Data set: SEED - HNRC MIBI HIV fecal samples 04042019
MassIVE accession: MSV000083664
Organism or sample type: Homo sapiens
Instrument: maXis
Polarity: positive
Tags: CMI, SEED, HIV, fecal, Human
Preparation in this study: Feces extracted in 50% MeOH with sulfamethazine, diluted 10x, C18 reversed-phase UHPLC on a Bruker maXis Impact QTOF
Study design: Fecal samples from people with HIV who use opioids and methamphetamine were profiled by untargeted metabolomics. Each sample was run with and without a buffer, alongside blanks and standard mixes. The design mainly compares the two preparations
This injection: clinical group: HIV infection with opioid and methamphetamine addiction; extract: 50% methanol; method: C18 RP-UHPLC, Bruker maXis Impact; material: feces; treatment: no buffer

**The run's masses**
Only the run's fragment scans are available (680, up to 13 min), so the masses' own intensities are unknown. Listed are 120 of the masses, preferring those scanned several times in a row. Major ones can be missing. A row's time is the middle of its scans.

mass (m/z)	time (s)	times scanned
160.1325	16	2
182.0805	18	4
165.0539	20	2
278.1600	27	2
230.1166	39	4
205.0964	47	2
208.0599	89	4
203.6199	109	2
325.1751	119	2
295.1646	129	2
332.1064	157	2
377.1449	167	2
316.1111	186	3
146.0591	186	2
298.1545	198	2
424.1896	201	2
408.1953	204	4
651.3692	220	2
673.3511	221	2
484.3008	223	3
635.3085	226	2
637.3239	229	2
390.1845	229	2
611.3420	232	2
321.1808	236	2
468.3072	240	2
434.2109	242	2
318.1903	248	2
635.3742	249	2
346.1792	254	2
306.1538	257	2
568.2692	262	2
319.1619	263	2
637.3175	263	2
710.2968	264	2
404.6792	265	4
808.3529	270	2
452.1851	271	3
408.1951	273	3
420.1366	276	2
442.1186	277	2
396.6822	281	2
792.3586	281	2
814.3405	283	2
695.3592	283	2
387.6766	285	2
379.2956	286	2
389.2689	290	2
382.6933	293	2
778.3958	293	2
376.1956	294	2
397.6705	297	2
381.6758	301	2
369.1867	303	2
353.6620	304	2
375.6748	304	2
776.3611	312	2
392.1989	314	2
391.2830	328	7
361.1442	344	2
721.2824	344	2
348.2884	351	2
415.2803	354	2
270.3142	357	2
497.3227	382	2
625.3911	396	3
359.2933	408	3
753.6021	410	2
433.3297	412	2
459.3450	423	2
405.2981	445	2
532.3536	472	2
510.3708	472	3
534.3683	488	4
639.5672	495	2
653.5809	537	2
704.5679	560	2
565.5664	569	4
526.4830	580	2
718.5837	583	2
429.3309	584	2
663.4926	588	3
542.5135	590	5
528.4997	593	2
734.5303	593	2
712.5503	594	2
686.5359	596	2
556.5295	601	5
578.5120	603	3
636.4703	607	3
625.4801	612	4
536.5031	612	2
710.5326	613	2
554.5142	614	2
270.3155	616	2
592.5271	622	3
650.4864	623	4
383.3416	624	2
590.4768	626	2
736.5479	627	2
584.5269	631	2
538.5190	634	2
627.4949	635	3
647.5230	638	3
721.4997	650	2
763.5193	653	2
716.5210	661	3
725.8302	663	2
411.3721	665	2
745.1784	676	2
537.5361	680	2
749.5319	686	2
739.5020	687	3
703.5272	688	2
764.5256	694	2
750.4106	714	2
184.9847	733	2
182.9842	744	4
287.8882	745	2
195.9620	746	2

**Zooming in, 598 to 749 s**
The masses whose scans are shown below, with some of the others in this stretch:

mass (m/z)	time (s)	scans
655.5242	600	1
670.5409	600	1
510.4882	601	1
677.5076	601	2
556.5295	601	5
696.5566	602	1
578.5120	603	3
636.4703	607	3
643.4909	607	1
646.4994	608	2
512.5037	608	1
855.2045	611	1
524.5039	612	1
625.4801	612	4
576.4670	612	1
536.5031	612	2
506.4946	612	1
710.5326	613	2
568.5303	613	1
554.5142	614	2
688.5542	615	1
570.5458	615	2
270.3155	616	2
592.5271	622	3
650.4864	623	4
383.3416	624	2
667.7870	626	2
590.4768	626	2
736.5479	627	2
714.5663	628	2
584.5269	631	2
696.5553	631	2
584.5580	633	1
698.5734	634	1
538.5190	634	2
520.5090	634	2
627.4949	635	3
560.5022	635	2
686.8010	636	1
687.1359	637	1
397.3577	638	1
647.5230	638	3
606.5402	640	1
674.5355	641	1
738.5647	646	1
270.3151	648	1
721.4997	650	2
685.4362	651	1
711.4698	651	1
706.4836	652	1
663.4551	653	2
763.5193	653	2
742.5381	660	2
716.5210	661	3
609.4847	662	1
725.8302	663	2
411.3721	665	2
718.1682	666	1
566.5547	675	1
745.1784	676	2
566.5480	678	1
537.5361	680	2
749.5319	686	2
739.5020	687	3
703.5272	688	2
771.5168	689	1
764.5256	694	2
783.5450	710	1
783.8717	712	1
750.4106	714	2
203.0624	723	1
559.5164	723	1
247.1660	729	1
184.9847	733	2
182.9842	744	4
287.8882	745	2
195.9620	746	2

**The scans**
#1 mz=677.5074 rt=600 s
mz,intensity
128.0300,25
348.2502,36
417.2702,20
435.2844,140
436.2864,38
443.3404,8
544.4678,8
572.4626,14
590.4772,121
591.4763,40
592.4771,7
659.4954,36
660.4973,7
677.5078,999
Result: C37H70N2NaO7+; most likely C37H70N2O7 as [M+Na]+. No structure assigned.
Structure candidates for C37H70N2O7 [M+Na]+, most likely first:
  0.48 CC(C)CCCCCCCCCCCC(=O)OC(CCCCCCCCCCCC(C)C)CC(=O)NCC(=O)NC(CO)C(=O)O
  0.07 NAGlySer 15:0/17:0, CCCCCCCCCCCCCCC(=O)OC(CCCCCCCC)CCCCCCCC(=O)NCC(=O)NC(CO)C(=O)O
  0.05 CCCC(C)CCCCCCCCCC(CC(=O)NCC(=O)NC(CO)C(=O)O)OC(=O)CCCCCCCCCCCC(C)C
  0.40 other
Fragment ions:
  m/z 128.0300 C3H7NNaO3+
  m/z 417.2702 C22H38N2NaO4+
  m/z 443.3404 C22H48N2NaO5+
  m/z 659.4954 C37H68N2NaO6+ (H2O lost)
  m/z 677.5078 precursor

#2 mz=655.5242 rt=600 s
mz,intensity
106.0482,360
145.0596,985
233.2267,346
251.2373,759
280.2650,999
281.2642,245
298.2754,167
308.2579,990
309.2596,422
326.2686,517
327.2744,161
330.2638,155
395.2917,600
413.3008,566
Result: Elutes with scan 1, and the two masses fit one molecule, C37H70N2O7, as [M+Na]+ there and [M+H]+ here. The ion is then C37H71N2O7+.
Structure candidates for C37H70N2O7 [M+H]+, most likely first:
  0.49 CC(C)CCCCCCCCCCCC(=O)OC(CCCCCCCCCCCC(C)C)CC(=O)NCC(=O)NC(CO)C(=O)O
  0.05 NAGlySer 15:0/17:0, CCCCCCCCCCCCCCC(=O)OC(CCCCCCCC)CCCCCCCC(=O)NCC(=O)NC(CO)C(=O)O
  0.46 other
Fragment ions:
  m/z 106.0482 C3H8NO3+
  m/z 145.0596 C5H9N2O3+
  m/z 233.2267 C17H29+
  m/z 251.2373 C17H31O+
  m/z 308.2579 C19H34NO2+
  m/z 326.2686 C19H36NO3+
  m/z 330.2638 C18H36NO4+
  m/z 413.3008 C22H41N2O5+

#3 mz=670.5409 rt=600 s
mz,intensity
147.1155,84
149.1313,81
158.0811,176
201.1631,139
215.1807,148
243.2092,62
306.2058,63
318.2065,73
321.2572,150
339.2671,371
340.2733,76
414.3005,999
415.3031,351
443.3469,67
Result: Tentatively CCCCCCCCCCCCCCCC(=O)OC1CCC2(C)C(CCC3C2CC(O)C2(C)C(C(C)CCC(=O)NCC(=O)O)CCC32)C1 or a related isomer (C42H73NO6, [M+H-H2O]+).
Fragment ions:
  m/z 147.1155 C11H15+
  m/z 149.1313 C11H17+
  m/z 158.0811 C7H12NO3+
  m/z 201.1631 C15H21+
  m/z 243.2092 C18H27+
  m/z 306.2058 C18H28NO3+
  m/z 318.2065 C19H28NO3+
  m/z 321.2572 C24H33+
  m/z 339.2671 C24H35O+
  m/z 414.3005 C26H40NO3+
  m/z 443.3469 C29H47O3+

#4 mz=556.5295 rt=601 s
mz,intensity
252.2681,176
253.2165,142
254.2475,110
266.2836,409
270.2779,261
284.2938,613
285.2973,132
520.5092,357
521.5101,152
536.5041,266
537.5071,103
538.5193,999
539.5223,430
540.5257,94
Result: Likely the lipid Cer 34:0;O3 (C34H69NO4, [M+H]+).
Fragment ions:
  m/z 252.2681 C17H34N+
  m/z 253.2165 C16H29O2+
  m/z 254.2475 C16H32NO+
  m/z 266.2836 C18H36N+
  m/z 270.2779 C17H36NO+
  m/z 284.2938 C18H38NO+
  m/z 520.5092 C34H66NO2+ (2 H2O lost)
  m/z 538.5193 C34H68NO3+ (H2O lost)

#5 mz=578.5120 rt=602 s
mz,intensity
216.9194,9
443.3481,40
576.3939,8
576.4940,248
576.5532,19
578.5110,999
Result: Appears at about the same time as scan 4, and together they fit one molecule, C34H69NO4, as [M+H]+ there and [M+Na]+ here. So this ion is probably C34H69NNaO4+.

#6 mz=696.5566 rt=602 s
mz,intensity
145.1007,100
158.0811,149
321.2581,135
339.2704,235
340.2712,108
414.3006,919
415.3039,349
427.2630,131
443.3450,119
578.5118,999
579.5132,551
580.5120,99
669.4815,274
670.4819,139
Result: Tentatively CCCCCC=CCC=CCCCCCCCC(=O)OC1CCC2(C)C(CCC3C2CCC2(C)C(C(C)CCC(=O)NCC(=O)O)CCC32)C1 or a related isomer (C44H73NO5, [M+H]+). This scan alone may not settle the call.
Structure candidates for C44H73NO5 [M+H]+, most likely first:
  0.32 CCCCCC=CCC=CCCCCCCCC(=O)OC1CCC2(C)C(CCC3C2CCC2(C)C(C(C)CCC(=O)NCC(=O)O)CCC32)C1
  0.03 CCCCCC=CCC=CCCCCCCCC(=O)OC1CC2C(CCC3CCCCC32C)C2CCC(C(C)CCC(=O)NCC(=O)O)C12C (in silico)
  0.65 other
Fragment ions:
  m/z 145.1007 C11H13+
  m/z 158.0811 C7H12NO3+
  m/z 321.2581 C24H33+
  m/z 414.3006 C26H40NO3+
  m/z 578.5118 C36H68NO4+
  m/z 579.5132 C40H67O2+

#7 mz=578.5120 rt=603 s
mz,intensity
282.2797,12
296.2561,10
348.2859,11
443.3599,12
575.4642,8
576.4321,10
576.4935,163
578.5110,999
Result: Appears at about the same time as scan 4, and the two masses fit one molecule, C34H69NO4, as [M+H]+ there and [M+Na]+ here. The ion is then C34H69NNaO4+.

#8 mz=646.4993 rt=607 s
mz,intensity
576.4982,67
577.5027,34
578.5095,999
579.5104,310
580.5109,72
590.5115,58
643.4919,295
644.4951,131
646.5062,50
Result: Reads as inorganic or metal-containing ion. This scan alone may not settle the call.

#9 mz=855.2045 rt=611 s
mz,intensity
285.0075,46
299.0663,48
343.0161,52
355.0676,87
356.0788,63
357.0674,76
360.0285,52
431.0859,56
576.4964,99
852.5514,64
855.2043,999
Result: Reads as siloxane background ion. This scan alone may not settle the call.

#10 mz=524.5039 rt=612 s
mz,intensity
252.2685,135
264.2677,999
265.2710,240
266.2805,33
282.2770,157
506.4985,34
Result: Level 3: Cer 18:1;O2/15:0 | C33H65NO3 | [M+H]+.
Fragment ions:
  m/z 252.2685 C17H34N+
  m/z 264.2677 C18H34N+
  m/z 282.2770 C18H36NO+

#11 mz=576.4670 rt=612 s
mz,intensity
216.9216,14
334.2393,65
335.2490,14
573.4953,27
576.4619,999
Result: Tentatively Sulfobacin B, CC(C)CCCCCCCCCCCC(=O)NC(CS(=O)(=O)O)C(O)CCCCCCCCCCCC(C)C or a related isomer (C32H65NO5S, [M+H]+).
Fragment ions:
  m/z 334.2393 C17H36NO3S+
  m/z 576.4619 precursor

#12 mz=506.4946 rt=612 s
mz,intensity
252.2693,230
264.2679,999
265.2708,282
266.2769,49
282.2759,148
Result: Elutes with scan 10, and together they fit one molecule, C33H65NO3, as [M+H]+ there and [M+H-H2O]+ here. Tentatively the lipid Cer 33:1;O2 (C33H65NO3, [M+H-H2O]+).
Fragment ions:
  m/z 252.2693 C17H34N+
  m/z 264.2679 C18H34N+
  m/z 282.2759 C18H36NO+

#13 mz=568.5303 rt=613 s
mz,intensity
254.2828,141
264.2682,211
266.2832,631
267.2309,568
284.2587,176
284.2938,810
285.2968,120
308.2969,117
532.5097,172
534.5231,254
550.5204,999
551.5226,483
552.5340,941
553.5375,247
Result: Tentatively the lipid Cer 35:1;O3 (C35H69NO4, [M+H]+).
Fragment ions:
  m/z 254.2828 C17H36N+
  m/z 264.2682 C18H34N+
  m/z 266.2832 C18H36N+
  m/z 267.2309 C17H31O2+
  m/z 284.2587 C17H34NO2+
  m/z 284.2938 C18H38NO+
  m/z 532.5097 C35H66NO2+ (2 H2O lost)
  m/z 550.5204 C35H68NO3+ (H2O lost)

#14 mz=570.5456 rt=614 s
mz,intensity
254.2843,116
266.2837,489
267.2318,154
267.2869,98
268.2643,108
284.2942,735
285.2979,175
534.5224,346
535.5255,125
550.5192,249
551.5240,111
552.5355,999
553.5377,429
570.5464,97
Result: Tentatively the lipid Cer 35:0;O3 (C35H71NO4, [M+H]+).
Fragment ions:
  m/z 254.2843 C17H36N+
  m/z 266.2837 C18H36N+
  m/z 267.2318 C17H31O2+
  m/z 268.2643 C17H34NO+
  m/z 284.2942 C18H38NO+
  m/z 534.5224 C35H68NO2+ (2 H2O lost)
  m/z 552.5355 C35H70NO3+ (H2O lost)
  m/z 570.5464 precursor

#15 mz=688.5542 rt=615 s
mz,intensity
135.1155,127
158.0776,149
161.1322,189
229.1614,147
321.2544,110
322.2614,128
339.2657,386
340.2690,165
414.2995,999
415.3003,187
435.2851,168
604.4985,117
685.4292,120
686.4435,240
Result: Tentatively CCCCCCCCCCCCCCCC(=O)OC1CCC2(C)C(CCC3C2CC(O)C2(C)C(C(C)CCC(=O)NCC(=O)O)CCC32)C1 or a related isomer (C42H73NO6, [M+H]+). Likely class: Steroids and steroid derivatives.
Fragment ions:
  m/z 135.1155 C10H15+
  m/z 161.1322 C12H17+
  m/z 321.2544 C24H33+
  m/z 339.2657 C24H35O+
  m/z 414.2995 C26H40NO3+

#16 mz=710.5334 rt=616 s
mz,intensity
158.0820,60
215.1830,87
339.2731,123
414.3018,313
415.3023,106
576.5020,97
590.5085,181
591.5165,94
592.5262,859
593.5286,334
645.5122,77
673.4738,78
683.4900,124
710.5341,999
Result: Comes out with scan 15, and together they fit one molecule, C42H73NO6, as [M+H]+ there and [M+Na]+ here. Tentatively CCCCCCCCCCCCCCCC(=O)OC1CCC2(C)C(CCC3C2CC(O)C2(C)C(C(C)CCC(=O)NCC(=O)O)CCC32)C1 or a related isomer (C42H73NO6, [M+Na]+). This ion alone may not settle the call.

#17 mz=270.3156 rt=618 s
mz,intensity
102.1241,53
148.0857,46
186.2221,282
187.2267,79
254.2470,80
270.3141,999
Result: Best ion formula, uncertain: C18H40N+.
Fragment ions:
  m/z 186.2221 C12H28N+ (C6H12 lost)
  m/z 270.3141 precursor

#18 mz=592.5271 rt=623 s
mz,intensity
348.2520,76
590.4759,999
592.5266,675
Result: Best ion formula, uncertain: C35H71NNaO4+. This ion alone may not settle the call.

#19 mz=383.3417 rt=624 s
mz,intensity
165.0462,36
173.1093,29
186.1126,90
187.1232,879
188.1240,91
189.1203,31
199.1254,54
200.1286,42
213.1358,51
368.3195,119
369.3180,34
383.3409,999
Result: Best ion formula, uncertain: C26H43N2+.
Fragment ions:
  m/z 187.1232 C12H15N2+
  m/z 213.1358 C14H17N2+
  m/z 383.3409 precursor

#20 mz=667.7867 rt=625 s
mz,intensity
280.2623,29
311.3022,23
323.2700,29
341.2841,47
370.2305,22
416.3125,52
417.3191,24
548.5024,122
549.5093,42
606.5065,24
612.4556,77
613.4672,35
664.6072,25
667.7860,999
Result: Reads as inorganic or metal-containing ion. This scan alone may not settle the call.

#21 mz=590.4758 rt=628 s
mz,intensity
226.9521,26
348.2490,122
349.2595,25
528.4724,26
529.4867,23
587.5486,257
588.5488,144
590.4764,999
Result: Best ion formula, uncertain: C34H65NNaO5+.

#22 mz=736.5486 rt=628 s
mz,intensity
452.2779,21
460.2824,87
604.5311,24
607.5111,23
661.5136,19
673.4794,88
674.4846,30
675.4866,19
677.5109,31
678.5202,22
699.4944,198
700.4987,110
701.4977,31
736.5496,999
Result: C44H75NNaO6+; most likely C44H75NO6 as [M+Na]+. No structure assigned. This ion alone may not settle the call.
Fragment ions:
  m/z 452.2779 C26H39NNaO4+
  m/z 604.5311 C38H70NO4+
  m/z 661.5136 C42H70NaO4+ (C2H5NO2 lost)
  m/z 736.5496 precursor

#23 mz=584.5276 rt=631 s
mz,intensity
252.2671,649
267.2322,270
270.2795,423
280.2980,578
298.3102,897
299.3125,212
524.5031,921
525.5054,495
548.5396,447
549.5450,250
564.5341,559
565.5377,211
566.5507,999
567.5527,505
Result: Best ion formula, uncertain: C35H70NO5+.
Fragment ions:
  m/z 252.2671 C17H34N+
  m/z 267.2322 C17H31O2+
  m/z 270.2795 C17H36NO+
  m/z 280.2980 C19H38N+
  m/z 298.3102 C19H40NO+
  m/z 524.5031 C33H66NO3+ (C2H4O2 lost)

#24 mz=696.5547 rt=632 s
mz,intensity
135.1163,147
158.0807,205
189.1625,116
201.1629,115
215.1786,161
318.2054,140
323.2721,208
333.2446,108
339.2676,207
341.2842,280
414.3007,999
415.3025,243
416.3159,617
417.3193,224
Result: Tentatively CCCCCC=CCC=CCCCCCCCC(=O)OC1CCC2(C)C(CCC3C2CCC2(C)C(C(C)CCC(=O)NCC(=O)O)CCC32)C1 or a related isomer (C44H73NO5, [M+H]+).
Structure candidates for C44H73NO5 [M+H]+, most likely first:
  0.25 CCCCCC=CCC=CCCCCCCCC(=O)OC1CCC2(C)C(CCC3C2CCC2(C)C(C(C)CCC(=O)NCC(=O)O)CCC32)C1
  0.05 CCCCCC=CCC=CCCCCCCCC(=O)OC1CC2C(CCC3CCCCC32C)C2CCC(C(C)CCC(=O)NCC(=O)O)C12C (in silico)
  0.70 other
Fragment ions:
  m/z 135.1163 C10H15+
  m/z 158.0807 C7H12NO3+
  m/z 189.1625 C14H21+
  m/z 201.1629 C15H21+
  m/z 215.1786 C16H23+
  m/z 318.2054 C19H28NO3+
  m/z 323.2721 C24H35+
  m/z 339.2676 C24H35O+
  m/z 341.2842 C24H37O+
  m/z 414.3007 C26H40NO3+
  m/z 416.3159 C26H42NO3+

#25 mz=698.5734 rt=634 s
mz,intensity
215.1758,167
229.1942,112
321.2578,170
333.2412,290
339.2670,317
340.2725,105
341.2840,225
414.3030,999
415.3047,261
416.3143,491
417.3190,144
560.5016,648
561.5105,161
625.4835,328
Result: C44H76NO5+; most likely C44H75NO5 as [M+H]+. No structure assigned. This scan alone may not settle the call.
Structure candidates for C44H75NO5 [M+H]+, most likely first:
  0.36 CCCCCCCCC=CCCCCCCCC(=O)OC1CCC2(C)C(CCC3C2CCC2(C)C(C(C)CCC(=O)NCC(=O)O)CCC32)C1
  0.04 CCCCCCCCC=CCCCCCCCC(=O)OC1CC2C(CCC3CCCCC32C)C2CCC(C(C)CCC(=O)NCC(=O)O)C12C (in silico)
  0.60 other
Fragment ions:
  m/z 229.1942 C17H25+
  m/z 321.2578 C24H33+
  m/z 333.2412 C21H33O3+
  m/z 339.2670 C24H35O+
  m/z 341.2840 C24H37O+
  m/z 416.3143 C26H42NO3+
  m/z 560.5016 C36H66NO3+
  m/z 625.4835 C40H65O5+ (C4H11N lost)

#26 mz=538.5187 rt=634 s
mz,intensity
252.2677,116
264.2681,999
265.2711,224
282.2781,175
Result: ceramide; Cer 18:1;O2/16:0; C34H67NO3; [M+H]+.
Fragment ions:
  m/z 252.2677 C17H34N+
  m/z 264.2681 C18H34N+
  m/z 282.2781 C18H36NO+

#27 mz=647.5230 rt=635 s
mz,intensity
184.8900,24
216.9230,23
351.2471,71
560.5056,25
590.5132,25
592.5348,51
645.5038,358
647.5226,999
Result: Reads as inorganic or metal-containing ion.

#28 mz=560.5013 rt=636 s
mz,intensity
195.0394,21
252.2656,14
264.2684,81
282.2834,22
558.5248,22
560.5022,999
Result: Comes out with scan 26, and the two masses fit one molecule, C34H67NO3, as [M+H]+ there and [M+Na]+ here. Likely the lipid Cer 34:1;O2 (C34H67NO3, [M+Na]+). This ion alone may not settle the call.
Fragment ions:
  m/z 252.2656 C17H34N+
  m/z 264.2684 C18H34N+
  m/z 560.5022 precursor

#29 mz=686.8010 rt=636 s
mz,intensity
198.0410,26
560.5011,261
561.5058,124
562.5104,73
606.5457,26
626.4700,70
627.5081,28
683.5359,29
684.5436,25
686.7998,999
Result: Reads as inorganic or metal-containing ion. This scan alone may not settle the call.

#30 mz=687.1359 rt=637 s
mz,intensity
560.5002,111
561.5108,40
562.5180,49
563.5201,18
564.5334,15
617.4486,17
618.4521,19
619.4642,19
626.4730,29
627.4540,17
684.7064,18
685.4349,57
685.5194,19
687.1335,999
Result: Reads as inorganic or metal-containing ion. This scan alone may not settle the call.

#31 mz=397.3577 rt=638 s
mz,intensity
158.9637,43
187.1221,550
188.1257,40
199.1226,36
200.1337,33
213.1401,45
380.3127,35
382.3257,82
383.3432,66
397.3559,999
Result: Tentative formulas, best first: C27H45N2+, score 0.26.

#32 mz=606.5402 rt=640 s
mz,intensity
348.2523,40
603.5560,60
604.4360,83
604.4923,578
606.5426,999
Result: The ion is C36H73NNaO4+. This ion alone may not settle the call.

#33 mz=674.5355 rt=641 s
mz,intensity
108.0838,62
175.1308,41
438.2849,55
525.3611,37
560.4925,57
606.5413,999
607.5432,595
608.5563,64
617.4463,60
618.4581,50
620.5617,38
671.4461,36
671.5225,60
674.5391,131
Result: Reads as inorganic or metal-containing ion.

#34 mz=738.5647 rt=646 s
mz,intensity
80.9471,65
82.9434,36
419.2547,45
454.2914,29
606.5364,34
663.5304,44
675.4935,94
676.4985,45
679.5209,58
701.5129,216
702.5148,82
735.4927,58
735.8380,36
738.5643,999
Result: Best ion formula, uncertain: C44H77NNaO6+. This ion alone may not settle the call.

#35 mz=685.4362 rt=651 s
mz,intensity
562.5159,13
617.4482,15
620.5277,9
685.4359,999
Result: The ion is C42H63NaO4P+. This ion alone may not settle the call.

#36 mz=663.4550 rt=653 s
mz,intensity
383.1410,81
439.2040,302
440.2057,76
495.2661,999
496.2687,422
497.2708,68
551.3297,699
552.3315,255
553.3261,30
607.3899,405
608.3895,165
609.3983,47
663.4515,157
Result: C42H63O4P, seen as [M+H]+. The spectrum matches Tris(2,4-di-tert-butylphenyl)phosphate, c1(C(C)(C)C)cc(C(C)(C)C)ccc1OP(=O)(Oc1ccc(C(C)(C)C)cc1C(C)(C)C)Oc1ccc(C(C)(C)C)cc1C(C)(C)C (MSI level 2).
Fragment ions:
  m/z 383.1410 C22H24O4P+
  m/z 439.2040 C26H32O4P+
  m/z 495.2661 C30H40O4P+
  m/z 551.3297 C34H48O4P+
  m/z 607.3899 C38H56O4P+ (C4H8 lost)
  m/z 609.3983 C38H58O4P+ (C4H6 lost)
  m/z 663.4515 precursor

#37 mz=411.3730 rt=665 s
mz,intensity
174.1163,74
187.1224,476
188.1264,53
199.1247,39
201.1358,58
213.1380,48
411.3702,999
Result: Best ion formula, uncertain: C28H47N2+. This scan alone may not settle the call.
Fragment ions:
  m/z 187.1224 C12H15N2+
  m/z 201.1358 C13H17N2+
  m/z 213.1380 C14H17N2+
  m/z 411.3702 precursor

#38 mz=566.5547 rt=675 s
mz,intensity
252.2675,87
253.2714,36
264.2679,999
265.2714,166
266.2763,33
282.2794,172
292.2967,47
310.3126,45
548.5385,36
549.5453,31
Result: Tentatively the lipid Cer 36:1;O2 (C36H71NO3, [M+H]+).
Fragment ions:
  m/z 252.2675 C17H34N+
  m/z 264.2679 C18H34N+
  m/z 282.2794 C18H36NO+
  m/z 292.2967 C20H38N+

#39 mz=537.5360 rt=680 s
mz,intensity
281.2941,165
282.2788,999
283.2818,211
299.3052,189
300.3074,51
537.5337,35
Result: Tentatively N-[2-(hexadecanoylamino)ethyl]hexadecanamide, CCCCCCCCCCCCCCCC(=O)NCCNC(=O)CCCCCCCCCCCCCCC or a related isomer (C34H68N2O2, [M+H]+).
Fragment ions:
  m/z 281.2941 C18H37N2+
  m/z 282.2788 C18H36NO+
  m/z 299.3052 C18H39N2O+
  m/z 537.5337 precursor

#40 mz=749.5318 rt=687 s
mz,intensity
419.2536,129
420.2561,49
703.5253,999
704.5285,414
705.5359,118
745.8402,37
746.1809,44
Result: Mass differences fit CO2 to 705.5359, CH2O2 to 703.5253. Tentative formulas, best first: C42H73N2O9+, score 0.29.

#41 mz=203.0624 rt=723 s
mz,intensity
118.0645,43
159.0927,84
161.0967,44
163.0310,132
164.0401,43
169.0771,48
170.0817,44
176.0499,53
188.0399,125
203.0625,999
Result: C11H11N2S+; most likely C11H10N2S as [M+H]+. No structure assigned. Likely class: Benzimidazoles. This scan alone may not settle the call.
Structure candidates, most likely first:
  0.25 1,6-dimethyl-[1,3]thiazolo[3,2-a]benzimidazole, Cc1ccc2c(c1)nc1scc(C)n12 as [M+H]+
  0.14 1,4-dimethyl-[1,3]thiazolo[3,2-a]benzimidazol-4-ium, Cc1csc2n1c1ccccc1[n+]2C as [M]+
  0.09 Cc1ccc2nc3scc(C)n3c2c1 as [M+H]+ (in silico)
  0.52 other
Fragment ions:
  m/z 118.0645 C8H8N+ (C3H3NS lost)
  m/z 163.0310 C8H7N2S+ (C3H4 lost)
  m/z 203.0625 precursor

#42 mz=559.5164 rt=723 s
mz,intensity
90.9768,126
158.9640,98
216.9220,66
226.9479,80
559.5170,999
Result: Reads as inorganic or metal-containing ion.

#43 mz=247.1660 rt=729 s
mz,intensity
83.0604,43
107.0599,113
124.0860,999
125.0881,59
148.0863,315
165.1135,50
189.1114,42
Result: Best ion formula, uncertain: C12H19N6+.
Fragment ions:
  m/z 83.0604 C4H7N2+
  m/z 107.0599 C6H7N2+
  m/z 124.0860 C6H10N3+
  m/z 148.0863 C8H10N3+ (C4H9N3 lost)
  m/z 165.1135 C8H13N4+ (C4H6N2 lost)
  m/z 189.1114 C10H13N4+ (C2H6N2 lost)

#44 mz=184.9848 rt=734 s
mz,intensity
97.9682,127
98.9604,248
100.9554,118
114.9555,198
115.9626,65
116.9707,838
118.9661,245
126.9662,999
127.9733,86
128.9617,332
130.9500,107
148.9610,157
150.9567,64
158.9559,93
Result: Reads as inorganic or metal-containing ion.

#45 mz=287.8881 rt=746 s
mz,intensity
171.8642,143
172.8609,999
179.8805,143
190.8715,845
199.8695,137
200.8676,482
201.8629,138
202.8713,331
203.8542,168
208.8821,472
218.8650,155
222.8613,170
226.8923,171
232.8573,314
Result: Reads as inorganic or metal-containing ion.

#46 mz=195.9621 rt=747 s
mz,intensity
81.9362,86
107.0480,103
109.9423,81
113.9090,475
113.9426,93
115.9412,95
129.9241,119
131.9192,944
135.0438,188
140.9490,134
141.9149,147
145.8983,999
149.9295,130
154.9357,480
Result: Reads as inorganic or metal-containing ion.

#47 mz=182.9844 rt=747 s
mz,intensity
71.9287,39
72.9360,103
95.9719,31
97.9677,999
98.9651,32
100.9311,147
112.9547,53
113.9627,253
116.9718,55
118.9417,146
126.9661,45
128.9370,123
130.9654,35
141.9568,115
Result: Reads as inorganic or metal-containing ion.

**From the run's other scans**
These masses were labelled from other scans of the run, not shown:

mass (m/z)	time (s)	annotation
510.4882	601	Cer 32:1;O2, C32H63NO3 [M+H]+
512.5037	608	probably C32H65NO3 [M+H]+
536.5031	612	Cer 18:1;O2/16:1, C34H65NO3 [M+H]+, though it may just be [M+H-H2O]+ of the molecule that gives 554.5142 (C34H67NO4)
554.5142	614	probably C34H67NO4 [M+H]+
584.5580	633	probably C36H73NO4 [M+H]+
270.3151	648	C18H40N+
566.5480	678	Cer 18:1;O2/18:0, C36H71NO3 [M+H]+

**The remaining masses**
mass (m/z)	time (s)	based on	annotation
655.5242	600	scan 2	probably C37H70N2O7 [M+H]+
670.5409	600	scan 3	tentatively CCCCCCCCCCCCCCCC(=O)OC1CCC2(C)C(CCC3C2CC(O)C2(C)C(C(C)CCC(=O)NCC(=O)O)CCC32)C1 or an isomer, C42H73NO6 [M+H-H2O]+
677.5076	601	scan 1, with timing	probably [M+Na]+ of the molecule that gives 655.5242 (C37H70N2O7)
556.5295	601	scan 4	likely Cer 34:0;O3, C34H69NO4 [M+H]+
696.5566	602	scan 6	tentatively CCCCCC=CCC=CCCCCCCCC(=O)OC1CCC2(C)C(CCC3C2CCC2(C)C(C(C)CCC(=O)NCC(=O)O)CCC32)C1 or an isomer, C44H73NO5 [M+H]+
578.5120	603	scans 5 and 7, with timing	probably [M+Na]+ of the molecule that gives 556.5295 (likely Cer 34:0;O3)
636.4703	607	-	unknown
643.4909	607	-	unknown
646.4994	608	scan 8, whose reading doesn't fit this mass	unknown
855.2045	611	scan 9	probably a siloxane background ion
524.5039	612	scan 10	Cer 18:1;O2/15:0, C33H65NO3 [M+H]+
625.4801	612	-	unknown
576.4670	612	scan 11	tentatively Sulfobacin B or an isomer, C32H65NO5S [M+H]+
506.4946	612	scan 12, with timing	probably [M+H-H2O]+ of the molecule that gives 524.5039 (Cer 18:1;O2/15:0)
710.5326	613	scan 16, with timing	probably [M+Na]+ of the molecule that gives 688.5542 (C42H73NO6)
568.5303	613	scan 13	tentatively Cer 35:1;O3, C35H69NO4 [M+H]+
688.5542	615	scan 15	tentatively CCCCCCCCCCCCCCCC(=O)OC1CCC2(C)C(CCC3C2CC(O)C2(C)C(C(C)CCC(=O)NCC(=O)O)CCC32)C1 or an isomer, C42H73NO6 [M+H]+
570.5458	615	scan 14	tentatively Cer 35:0;O3, C35H71NO4 [M+H]+
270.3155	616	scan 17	tentatively C18H40N+
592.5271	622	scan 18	tentatively C35H71NNaO4+
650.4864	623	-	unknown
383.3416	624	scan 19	tentatively C26H43N2+
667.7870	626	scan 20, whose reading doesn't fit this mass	unknown
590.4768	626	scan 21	tentatively C34H65NNaO5+
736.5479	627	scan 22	probably C44H75NO6 [M+Na]+
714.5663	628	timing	probably [M+H]+ of the molecule that gives 736.5479 (C44H75NO6)
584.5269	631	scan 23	tentatively C35H70NO5+
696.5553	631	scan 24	tentatively CCCCCC=CCC=CCCCCCCCC(=O)OC1CCC2(C)C(CCC3C2CCC2(C)C(C(C)CCC(=O)NCC(=O)O)CCC32)C1 or an isomer, C44H73NO5 [M+H]+
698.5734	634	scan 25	probably C44H75NO5 [M+H]+
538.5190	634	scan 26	Cer 18:1;O2/16:0, C34H67NO3 [M+H]+
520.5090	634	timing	probably [M+H-H2O]+ of the molecule that gives 538.5190 (Cer 18:1;O2/16:0)
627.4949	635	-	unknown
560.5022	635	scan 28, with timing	probably [M+Na]+ of the molecule that gives 538.5190 (Cer 18:1;O2/16:0)
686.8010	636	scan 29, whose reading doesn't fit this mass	unknown
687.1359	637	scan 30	probably an inorganic or metal-containing ion
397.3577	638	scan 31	unknown
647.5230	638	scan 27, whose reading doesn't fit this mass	unknown
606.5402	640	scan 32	probably C36H73NNaO4+
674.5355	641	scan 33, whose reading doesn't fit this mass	unknown
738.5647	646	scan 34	tentatively C44H77NNaO6+
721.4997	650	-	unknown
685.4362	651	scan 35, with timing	probably [M+Na]+ of the molecule that gives 663.4551 (putatively Tris(2,4-di-tert-butylphenyl)phosphate), usually a lab contaminant
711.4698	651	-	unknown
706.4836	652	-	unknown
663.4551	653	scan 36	putatively Tris(2,4-di-tert-butylphenyl)phosphate, C42H63O4P [M+H]+, usually a lab contaminant
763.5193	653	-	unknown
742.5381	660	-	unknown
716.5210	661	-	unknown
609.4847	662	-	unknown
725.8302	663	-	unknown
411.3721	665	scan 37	tentatively C28H47N2+
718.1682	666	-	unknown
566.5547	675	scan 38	tentatively Cer 36:1;O2, C36H71NO3 [M+H]+
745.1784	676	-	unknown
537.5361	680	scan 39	tentatively N-[2-(hexadecanoylamino)ethyl]hexadecanamide or an isomer, C34H68N2O2 [M+H]+, usually a lab contaminant
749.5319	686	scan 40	unknown
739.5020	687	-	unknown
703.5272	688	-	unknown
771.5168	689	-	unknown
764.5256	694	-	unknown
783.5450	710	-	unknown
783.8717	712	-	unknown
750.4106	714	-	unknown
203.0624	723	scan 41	probably C11H10N2S [M+H]+
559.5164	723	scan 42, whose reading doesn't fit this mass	unknown
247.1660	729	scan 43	tentatively C12H19N6+
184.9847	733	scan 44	probably an inorganic or metal-containing ion
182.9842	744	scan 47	probably an inorganic or metal-containing ion
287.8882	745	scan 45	probably an inorganic or metal-containing ion
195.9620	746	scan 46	probably an inorganic or metal-containing ion

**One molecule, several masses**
- At 600 s, 2 masses probably come from one molecule, C37H70N2O7: 655.5242 [M+H]+ and 677.5076 [M+Na]+.
- At 601 s, 2 masses probably come from one molecule, likely Cer 34:0;O3 (C34H69NO4): 556.5295 [M+H]+ and 578.5120 [M+Na]+.
- At 612 s, 2 masses probably come from one molecule, Cer 18:1;O2/15:0 (C33H65NO3): 524.5039 [M+H]+ and 506.4946 [M+H-H2O]+.
- At 615 s, 2 masses probably come from one molecule, tentatively CCCCCCCCCCCCCCCC(=O)OC1CCC2(C)C(CCC3C2CC(O)C2(C)C(C(C)CCC(=O)NCC(=O)O)CCC32)C1 or an isomer (C42H73NO6): 688.5542 [M+H]+ and 710.5326 [M+Na]+.
- At 627 s, 2 masses probably come from one molecule, C44H75NO6: 736.5479 [M+Na]+ and 714.5663 [M+H]+.
- At 634 s, 3 masses probably come from one molecule, Cer 18:1;O2/16:0 (C34H67NO3): 538.5190 [M+H]+, 560.5022 [M+Na]+ and 520.5090 [M+H-H2O]+.
- At 653 s, 2 masses probably come from one molecule, putatively Tris(2,4-di-tert-butylphenyl)phosphate (C42H63O4P), usually a lab contaminant: 663.4551 [M+H]+ and 685.4362 [M+Na]+.